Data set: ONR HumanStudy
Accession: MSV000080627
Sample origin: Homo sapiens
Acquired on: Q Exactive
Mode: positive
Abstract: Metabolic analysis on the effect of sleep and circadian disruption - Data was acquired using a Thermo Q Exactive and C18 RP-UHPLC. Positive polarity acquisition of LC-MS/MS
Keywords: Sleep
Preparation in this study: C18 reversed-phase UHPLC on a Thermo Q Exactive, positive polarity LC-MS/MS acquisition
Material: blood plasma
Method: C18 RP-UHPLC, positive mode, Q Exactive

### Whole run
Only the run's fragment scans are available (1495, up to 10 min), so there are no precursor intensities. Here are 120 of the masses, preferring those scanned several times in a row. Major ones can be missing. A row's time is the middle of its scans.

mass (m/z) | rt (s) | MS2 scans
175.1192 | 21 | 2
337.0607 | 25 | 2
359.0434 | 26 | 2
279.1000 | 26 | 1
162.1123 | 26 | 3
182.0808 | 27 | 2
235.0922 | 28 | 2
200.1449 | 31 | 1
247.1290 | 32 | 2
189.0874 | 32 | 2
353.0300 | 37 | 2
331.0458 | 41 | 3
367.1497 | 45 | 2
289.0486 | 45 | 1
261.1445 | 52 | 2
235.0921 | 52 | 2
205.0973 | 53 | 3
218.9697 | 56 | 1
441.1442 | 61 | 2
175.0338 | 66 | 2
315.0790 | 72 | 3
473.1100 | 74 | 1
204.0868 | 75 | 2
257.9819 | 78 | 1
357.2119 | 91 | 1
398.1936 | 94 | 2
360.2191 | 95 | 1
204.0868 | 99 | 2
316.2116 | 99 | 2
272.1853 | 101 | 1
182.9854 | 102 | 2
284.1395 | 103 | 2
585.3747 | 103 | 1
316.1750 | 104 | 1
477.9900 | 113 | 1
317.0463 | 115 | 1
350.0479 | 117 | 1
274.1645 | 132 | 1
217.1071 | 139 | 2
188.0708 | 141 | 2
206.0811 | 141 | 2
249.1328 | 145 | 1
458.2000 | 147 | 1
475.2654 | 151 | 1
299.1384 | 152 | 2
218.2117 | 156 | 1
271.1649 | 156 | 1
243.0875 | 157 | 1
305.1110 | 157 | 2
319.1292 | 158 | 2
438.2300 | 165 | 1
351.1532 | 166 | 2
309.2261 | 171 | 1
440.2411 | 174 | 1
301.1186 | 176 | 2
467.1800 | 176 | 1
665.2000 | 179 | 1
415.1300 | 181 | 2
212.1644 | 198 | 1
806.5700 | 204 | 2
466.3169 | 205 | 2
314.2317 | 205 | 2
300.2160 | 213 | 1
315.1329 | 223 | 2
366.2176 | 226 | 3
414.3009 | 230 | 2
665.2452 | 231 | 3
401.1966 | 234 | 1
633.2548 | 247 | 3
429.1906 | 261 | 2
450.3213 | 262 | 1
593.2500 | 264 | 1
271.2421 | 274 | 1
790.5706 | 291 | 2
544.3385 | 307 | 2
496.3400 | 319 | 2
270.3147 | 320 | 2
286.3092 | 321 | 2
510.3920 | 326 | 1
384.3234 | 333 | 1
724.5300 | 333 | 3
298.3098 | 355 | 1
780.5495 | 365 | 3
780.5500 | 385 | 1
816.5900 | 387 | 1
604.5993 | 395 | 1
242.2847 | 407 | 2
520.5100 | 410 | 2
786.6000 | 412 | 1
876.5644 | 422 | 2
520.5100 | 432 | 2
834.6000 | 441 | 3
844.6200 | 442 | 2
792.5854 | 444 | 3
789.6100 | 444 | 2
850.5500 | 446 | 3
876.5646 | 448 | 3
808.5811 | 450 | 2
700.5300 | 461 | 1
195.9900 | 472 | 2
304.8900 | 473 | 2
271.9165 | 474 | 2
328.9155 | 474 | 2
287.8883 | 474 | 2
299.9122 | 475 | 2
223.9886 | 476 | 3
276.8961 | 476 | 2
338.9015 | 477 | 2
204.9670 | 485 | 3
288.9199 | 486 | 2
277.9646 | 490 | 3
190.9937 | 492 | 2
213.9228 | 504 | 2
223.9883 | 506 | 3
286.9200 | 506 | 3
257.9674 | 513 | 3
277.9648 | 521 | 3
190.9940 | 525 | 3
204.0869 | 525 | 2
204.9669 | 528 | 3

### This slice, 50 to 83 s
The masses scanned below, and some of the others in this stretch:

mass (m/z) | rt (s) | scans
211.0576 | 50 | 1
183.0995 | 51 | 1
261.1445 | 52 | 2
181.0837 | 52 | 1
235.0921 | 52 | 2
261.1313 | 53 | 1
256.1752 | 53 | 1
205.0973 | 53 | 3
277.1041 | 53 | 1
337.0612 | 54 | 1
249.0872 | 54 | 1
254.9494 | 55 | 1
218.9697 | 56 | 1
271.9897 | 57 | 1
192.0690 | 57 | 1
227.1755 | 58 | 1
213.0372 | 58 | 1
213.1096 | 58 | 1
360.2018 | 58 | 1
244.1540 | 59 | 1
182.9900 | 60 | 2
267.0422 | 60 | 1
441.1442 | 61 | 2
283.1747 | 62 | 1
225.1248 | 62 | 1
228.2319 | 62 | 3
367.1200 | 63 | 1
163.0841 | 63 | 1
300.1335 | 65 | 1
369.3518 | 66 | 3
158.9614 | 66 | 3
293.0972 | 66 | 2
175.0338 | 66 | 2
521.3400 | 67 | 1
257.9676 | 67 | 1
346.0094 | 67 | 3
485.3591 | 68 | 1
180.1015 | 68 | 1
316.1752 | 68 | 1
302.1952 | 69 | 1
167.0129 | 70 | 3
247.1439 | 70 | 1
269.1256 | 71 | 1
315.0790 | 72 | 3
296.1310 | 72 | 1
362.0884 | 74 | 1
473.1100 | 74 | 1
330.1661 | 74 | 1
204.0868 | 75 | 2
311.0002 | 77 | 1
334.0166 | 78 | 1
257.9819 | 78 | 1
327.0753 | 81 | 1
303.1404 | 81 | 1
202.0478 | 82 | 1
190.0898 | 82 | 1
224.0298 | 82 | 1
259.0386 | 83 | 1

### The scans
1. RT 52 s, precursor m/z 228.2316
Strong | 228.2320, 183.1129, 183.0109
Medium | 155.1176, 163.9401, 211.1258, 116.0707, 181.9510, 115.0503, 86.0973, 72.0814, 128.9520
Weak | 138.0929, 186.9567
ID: Best ion formula, uncertain: C14H30NO+. A better scan would help confirm this. Much of the strong signal is not assigned to this ion.

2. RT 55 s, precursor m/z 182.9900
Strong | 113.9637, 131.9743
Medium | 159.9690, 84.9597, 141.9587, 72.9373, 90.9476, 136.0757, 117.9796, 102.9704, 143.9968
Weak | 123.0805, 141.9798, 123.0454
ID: Likely inorganic or metal-containing ion. Estimated probability 0.80.

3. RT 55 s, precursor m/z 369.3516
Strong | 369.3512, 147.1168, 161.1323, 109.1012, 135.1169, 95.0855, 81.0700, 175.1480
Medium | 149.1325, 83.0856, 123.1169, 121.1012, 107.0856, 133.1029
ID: Ion formula C27H45+; adduct and structure open. Estimated probability 1.00.

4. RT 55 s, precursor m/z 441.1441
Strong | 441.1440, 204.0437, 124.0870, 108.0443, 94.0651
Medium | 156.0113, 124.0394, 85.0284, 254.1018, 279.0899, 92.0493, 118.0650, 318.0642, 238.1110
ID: Peaks explained: 124.0870 C6H10N3+, 108.0443 C6H6NO+, 94.0651 C6H8N+. [M+H]+ of C18H24N4O7S, probably Cc1cc(C)nc(NS(=O)(=O)c2ccc(NC3OC(CO)C(O)C(O)C3O)cc2)n1. Estimated probability 0.72. Class: Benzene and substituted derivatives.
Chance of each structure for C18H24N4O7S [M+H]+: 0.72 Cc1cc(C)nc(NS(=O)(=O)c2ccc(NC3OC(CO)C(O)C(O)C3O)cc2)n1 | 0.28 none of these

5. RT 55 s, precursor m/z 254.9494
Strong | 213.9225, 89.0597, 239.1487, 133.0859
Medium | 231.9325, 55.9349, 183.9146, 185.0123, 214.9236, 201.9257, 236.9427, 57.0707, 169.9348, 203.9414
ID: Likely inorganic or metal-containing ion. Estimated probability 0.80.

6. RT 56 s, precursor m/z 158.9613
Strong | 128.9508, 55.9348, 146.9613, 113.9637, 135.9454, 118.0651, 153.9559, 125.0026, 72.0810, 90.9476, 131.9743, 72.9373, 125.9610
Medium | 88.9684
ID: Likely salt cluster ion. Estimated probability 0.80.

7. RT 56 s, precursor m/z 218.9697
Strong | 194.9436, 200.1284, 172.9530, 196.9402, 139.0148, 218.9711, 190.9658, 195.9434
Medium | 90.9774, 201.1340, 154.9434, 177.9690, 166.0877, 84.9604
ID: Likely inorganic or metal-containing ion. Estimated probability 0.80.

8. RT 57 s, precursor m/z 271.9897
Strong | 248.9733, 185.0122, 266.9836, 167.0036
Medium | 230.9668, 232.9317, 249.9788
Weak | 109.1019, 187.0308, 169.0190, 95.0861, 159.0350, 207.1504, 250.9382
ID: Likely metal adduct ion. Estimated probability 0.60.

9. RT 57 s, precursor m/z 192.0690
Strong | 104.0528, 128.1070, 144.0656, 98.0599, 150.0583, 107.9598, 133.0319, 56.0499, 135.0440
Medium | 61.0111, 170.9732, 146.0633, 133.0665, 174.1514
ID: The precursor loses CH4S (methanethiol) to 144.0656. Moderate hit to N-acetyl-dl-methionine, CSCCC(N=C(C)O)C(=O)O; C7H13NO3S as [M+H]+. The formula is firmer than the structure. Alternative with the same formula: CCCC(=O)NC(CS)C(=O)O.

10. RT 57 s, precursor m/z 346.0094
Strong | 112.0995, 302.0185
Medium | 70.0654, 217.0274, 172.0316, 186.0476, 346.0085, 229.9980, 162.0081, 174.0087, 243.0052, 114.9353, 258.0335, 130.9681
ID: Mass differences fit CO2 to 302.0185. By mass alone: 70.0654 C4H8N+.

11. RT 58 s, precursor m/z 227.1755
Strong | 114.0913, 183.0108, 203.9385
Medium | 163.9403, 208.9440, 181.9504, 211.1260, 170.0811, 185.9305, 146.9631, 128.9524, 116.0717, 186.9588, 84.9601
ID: Best ion formula, uncertain: C12H23N2O2+. Much of the strong signal is not assigned to this ion.

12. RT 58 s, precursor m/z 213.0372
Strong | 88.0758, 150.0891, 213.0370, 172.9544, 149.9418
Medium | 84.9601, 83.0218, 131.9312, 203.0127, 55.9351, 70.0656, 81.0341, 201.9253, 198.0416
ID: By mass alone: 81.0341 C5H5O+.

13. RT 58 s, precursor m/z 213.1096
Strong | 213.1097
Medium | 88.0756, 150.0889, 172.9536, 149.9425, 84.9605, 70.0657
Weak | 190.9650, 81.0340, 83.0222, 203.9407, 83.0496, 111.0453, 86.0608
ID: By mass alone: 88.0756 C4H10NO+, 70.0657 C4H8N+.

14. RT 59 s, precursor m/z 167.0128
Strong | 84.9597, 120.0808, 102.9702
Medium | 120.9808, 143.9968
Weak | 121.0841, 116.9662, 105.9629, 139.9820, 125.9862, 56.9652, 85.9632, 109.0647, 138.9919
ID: Likely calcium adduct ion: CaC5H7N2O2+. Estimated probability 0.86.

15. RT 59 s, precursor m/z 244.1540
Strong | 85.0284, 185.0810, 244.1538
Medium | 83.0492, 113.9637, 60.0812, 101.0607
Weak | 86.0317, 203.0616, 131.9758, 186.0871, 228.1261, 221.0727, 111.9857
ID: Ion formula C12H22NO4+; adduct and structure open. A better scan would help confirm this. Estimated probability 0.95.

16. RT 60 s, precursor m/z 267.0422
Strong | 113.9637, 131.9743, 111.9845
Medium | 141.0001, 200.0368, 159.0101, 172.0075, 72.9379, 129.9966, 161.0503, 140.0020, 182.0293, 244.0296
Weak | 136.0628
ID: Likely iron adduct ion: FeC10H15N2O3+. Estimated probability 0.91.

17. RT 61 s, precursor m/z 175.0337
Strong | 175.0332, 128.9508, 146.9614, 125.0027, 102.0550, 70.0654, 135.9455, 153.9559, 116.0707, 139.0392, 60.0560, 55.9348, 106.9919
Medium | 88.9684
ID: Unassigned.

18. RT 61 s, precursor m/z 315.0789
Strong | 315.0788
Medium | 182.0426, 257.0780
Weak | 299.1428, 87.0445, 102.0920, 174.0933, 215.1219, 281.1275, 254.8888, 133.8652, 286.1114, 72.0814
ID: [M+Na]+ of C10H16N2O8, probably EDTA, O=C(O)CN(CCN(CC(=O)O)CC(=O)O)CC(=O)O. Estimated probability 0.72.
Chance of each structure for C10H16N2O8 [M+Na]+: 0.72 EDTA, O=C(O)CN(CCN(CC(=O)O)CC(=O)O)CC(=O)O | 0.04 O=CC(O)N(CCN(CC(=O)O)CC(=O)O)CC(=O)O | 0.04 C=COON(CCN(CC(=O)O)CC(=O)O)OOC=C | 0.20 none of these

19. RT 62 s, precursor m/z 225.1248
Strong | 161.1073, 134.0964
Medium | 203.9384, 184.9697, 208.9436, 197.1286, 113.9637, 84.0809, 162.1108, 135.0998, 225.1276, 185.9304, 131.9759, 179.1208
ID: Best ion formula, uncertain: C11H17N2O3+. The call may need more than this one scan. Estimated probability 0.75.
Chance of each structure for C11H16N2O3 [M+H]+: 0.24 2-amino-6-(2-formylpyrrol-1-yl)hexanoic acid, NC(CCCCn1cccc1C=O)C(=O)O | 0.03 O=CNC(CCCCn1cccc1)C(=O)O (in silico) | 0.73 none of these

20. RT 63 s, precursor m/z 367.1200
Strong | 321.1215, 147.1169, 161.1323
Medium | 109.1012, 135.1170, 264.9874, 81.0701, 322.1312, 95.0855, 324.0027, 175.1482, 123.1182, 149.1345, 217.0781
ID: Candidate ion formulas, none certain: C20H20N2O3P+ 0.38. By mass alone: 161.1323 C12H17+, 147.1169 C11H15+, 135.1170 C10H15+, 109.1012 C8H13+, 81.0701 C6H9+.

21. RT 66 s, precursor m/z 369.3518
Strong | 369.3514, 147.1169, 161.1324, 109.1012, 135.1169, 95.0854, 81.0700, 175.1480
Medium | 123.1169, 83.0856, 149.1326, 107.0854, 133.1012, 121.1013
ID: Assigned product ions: 161.1324 C12H17+, 147.1169 C11H15+, 109.1012 C8H13+. Ion formula C27H45+; adduct and structure open. Estimated probability 1.00. Class: Steroids and steroid derivatives.

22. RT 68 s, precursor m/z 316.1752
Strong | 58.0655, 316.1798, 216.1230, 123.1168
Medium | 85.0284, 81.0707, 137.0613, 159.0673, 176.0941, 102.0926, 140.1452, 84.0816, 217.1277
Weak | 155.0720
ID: Candidate ion formulas, none certain: C15H26NO6+ 0.68. Under C15H26NO6+: fragments: 216.1230 C10H18NO4+, 123.1168 C9H15+, 85.0284 C4H5O2+, 84.0816 C5H10N+, 81.0707 C6H9+, 58.0655 C3H8N+.

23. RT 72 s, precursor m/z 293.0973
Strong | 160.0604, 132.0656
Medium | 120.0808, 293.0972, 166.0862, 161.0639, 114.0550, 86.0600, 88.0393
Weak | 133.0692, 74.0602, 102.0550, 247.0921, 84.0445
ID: Level 2: EDTA | C10H16N2O8 | [M+H]+ | O=C(O)CN(CCN(CC(=O)O)CC(=O)O)CC(=O)O

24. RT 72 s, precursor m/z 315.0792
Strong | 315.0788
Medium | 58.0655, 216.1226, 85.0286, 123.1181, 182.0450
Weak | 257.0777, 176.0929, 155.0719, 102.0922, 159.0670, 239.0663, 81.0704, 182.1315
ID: EDTA, O=C(O)CN(CCN(CC(=O)O)CC(=O)O)CC(=O)O; C10H16N2O8, [M+Na]+. No standard was run. Estimated probability 0.90.
Chance of each structure for C10H16N2O8 [M+Na]+: 0.90 EDTA, O=C(O)CN(CCN(CC(=O)O)CC(=O)O)CC(=O)O | 0.10 none of these

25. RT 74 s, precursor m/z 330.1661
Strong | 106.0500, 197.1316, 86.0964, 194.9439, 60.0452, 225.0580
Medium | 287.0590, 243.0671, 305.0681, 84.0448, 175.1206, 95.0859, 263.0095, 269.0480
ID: Ion formula C14H24N3O6+; adduct and structure open. Estimated probability 0.96. Class: Carboxylic acids and derivatives. A better scan would help confirm this.
Chance of each structure: 0.11 Glu-Leu-Ser, CC(C)CC(NC(=O)C(N)CCC(=O)O)C(=O)NC(CO)C(=O)O as [M+H-H2O]+ | 0.07 CC(C)CC(NC(=O)C1CCC(=O)N1)C(=O)NC(CO)C(=O)O as [M+H]+ (in silico) | 0.03 Glu-Ile-Ser, CCC(C)C(NC(=O)C(N)CCC(=O)O)C(=O)NC(CO)C(=O)O as [M+H-H2O]+ | 0.79 none of these

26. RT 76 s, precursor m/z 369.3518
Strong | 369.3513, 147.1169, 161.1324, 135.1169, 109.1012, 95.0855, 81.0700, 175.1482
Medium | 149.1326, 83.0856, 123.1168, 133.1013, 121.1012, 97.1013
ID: Ion formula C27H45+; adduct and structure open. Estimated probability 1.00. Class: Steroids and steroid derivatives.

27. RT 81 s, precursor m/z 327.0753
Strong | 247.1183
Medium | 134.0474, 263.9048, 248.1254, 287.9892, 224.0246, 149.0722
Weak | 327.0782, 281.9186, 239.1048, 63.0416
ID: Candidate ion formulas, none certain: C11H21O7P2+ 0.18; C12H15N4O5S+ 0.08. Mass differences fit SO3 to 247.1183.

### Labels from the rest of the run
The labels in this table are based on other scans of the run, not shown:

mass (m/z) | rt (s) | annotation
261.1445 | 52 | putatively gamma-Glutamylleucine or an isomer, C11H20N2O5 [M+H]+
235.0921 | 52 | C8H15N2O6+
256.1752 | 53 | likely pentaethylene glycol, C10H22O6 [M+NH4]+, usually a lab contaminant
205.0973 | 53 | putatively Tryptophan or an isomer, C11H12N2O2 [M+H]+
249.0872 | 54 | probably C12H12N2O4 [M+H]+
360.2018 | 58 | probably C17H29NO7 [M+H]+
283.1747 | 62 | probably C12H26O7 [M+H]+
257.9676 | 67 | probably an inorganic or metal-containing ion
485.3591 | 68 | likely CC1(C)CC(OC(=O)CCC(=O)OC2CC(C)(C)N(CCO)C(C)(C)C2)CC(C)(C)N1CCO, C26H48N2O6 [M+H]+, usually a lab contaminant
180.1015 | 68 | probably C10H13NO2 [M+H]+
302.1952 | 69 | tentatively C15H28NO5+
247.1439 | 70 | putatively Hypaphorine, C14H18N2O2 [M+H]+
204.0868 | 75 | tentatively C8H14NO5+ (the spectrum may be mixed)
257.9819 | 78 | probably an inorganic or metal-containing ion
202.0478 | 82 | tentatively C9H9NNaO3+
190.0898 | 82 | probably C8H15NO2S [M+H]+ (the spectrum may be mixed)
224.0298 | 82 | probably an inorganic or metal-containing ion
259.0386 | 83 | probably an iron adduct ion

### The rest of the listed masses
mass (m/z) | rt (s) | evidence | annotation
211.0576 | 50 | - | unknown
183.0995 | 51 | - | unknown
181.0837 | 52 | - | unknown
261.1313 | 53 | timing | probably [M+Na]+ of the molecule that gives 256.1752 (likely pentaethylene glycol), usually a lab contaminant
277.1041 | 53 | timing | probably [M+K]+ of the molecule that gives 256.1752 (likely pentaethylene glycol), usually a lab contaminant
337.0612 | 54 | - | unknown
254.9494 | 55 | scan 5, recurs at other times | probably an inorganic or metal-containing ion (perhaps background, or a peak's tail)
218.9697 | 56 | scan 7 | probably an inorganic or metal-containing ion
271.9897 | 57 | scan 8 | probably a metal adduct ion
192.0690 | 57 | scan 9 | tentatively N-acetyl-dl-methionine or an isomer, C7H13NO3S [M+H]+
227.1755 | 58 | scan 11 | tentatively C12H23N2O2+ (the spectrum may be mixed)
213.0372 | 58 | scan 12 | unknown
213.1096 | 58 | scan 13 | unknown
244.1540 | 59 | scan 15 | probably C12H22NO4+
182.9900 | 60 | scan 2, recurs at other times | probably an inorganic or metal-containing ion (perhaps background, or a peak's tail)
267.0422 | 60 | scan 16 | probably an iron adduct ion
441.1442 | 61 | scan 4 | likely Cc1cc(C)nc(NS(=O)(=O)c2ccc(NC3OC(CO)C(O)C(O)C3O)cc2)n1, C18H24N4O7S [M+H]+
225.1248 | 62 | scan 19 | tentatively C11H17N2O3+
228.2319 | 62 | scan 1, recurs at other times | tentatively C14H30NO+ (the spectrum may be mixed) (perhaps background, or a peak's tail)
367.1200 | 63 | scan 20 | unknown
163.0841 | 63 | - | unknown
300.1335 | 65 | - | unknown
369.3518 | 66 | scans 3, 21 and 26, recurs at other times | C27H45+ (perhaps background, or a peak's tail)
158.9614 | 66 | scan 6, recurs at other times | probably a salt cluster ion (perhaps background, or a peak's tail)
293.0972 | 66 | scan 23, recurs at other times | putatively EDTA, C10H16N2O8 [M+H]+, usually a lab contaminant (perhaps background, or a peak's tail)
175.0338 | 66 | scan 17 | unknown
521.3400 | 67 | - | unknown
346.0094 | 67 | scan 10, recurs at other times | unknown (perhaps background, or a peak's tail)
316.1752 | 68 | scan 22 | unknown
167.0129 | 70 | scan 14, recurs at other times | probably a calcium adduct ion (perhaps background, or a peak's tail)
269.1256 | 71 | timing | probably [M+Na]+ of the molecule that gives 247.1439 (putatively Hypaphorine)
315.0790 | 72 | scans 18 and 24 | likely EDTA, C10H16N2O8 [M+Na]+, usually a lab contaminant
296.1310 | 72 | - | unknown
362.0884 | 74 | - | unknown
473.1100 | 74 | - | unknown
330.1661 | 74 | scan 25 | probably C14H24N3O6+
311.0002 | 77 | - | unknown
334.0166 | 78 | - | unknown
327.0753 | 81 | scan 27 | unknown
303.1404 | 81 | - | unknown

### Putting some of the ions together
- At 53 s, 3 masses probably come from one molecule, likely pentaethylene glycol (C10H22O6), usually a lab contaminant: 256.1752 [M+NH4]+, 261.1313 [M+Na]+ and 277.1041 [M+K]+.
- At 70 s, 2 masses probably come from one molecule, putatively Hypaphorine (C14H18N2O2): 247.1439 [M+H]+ and 269.1256 [M+Na]+.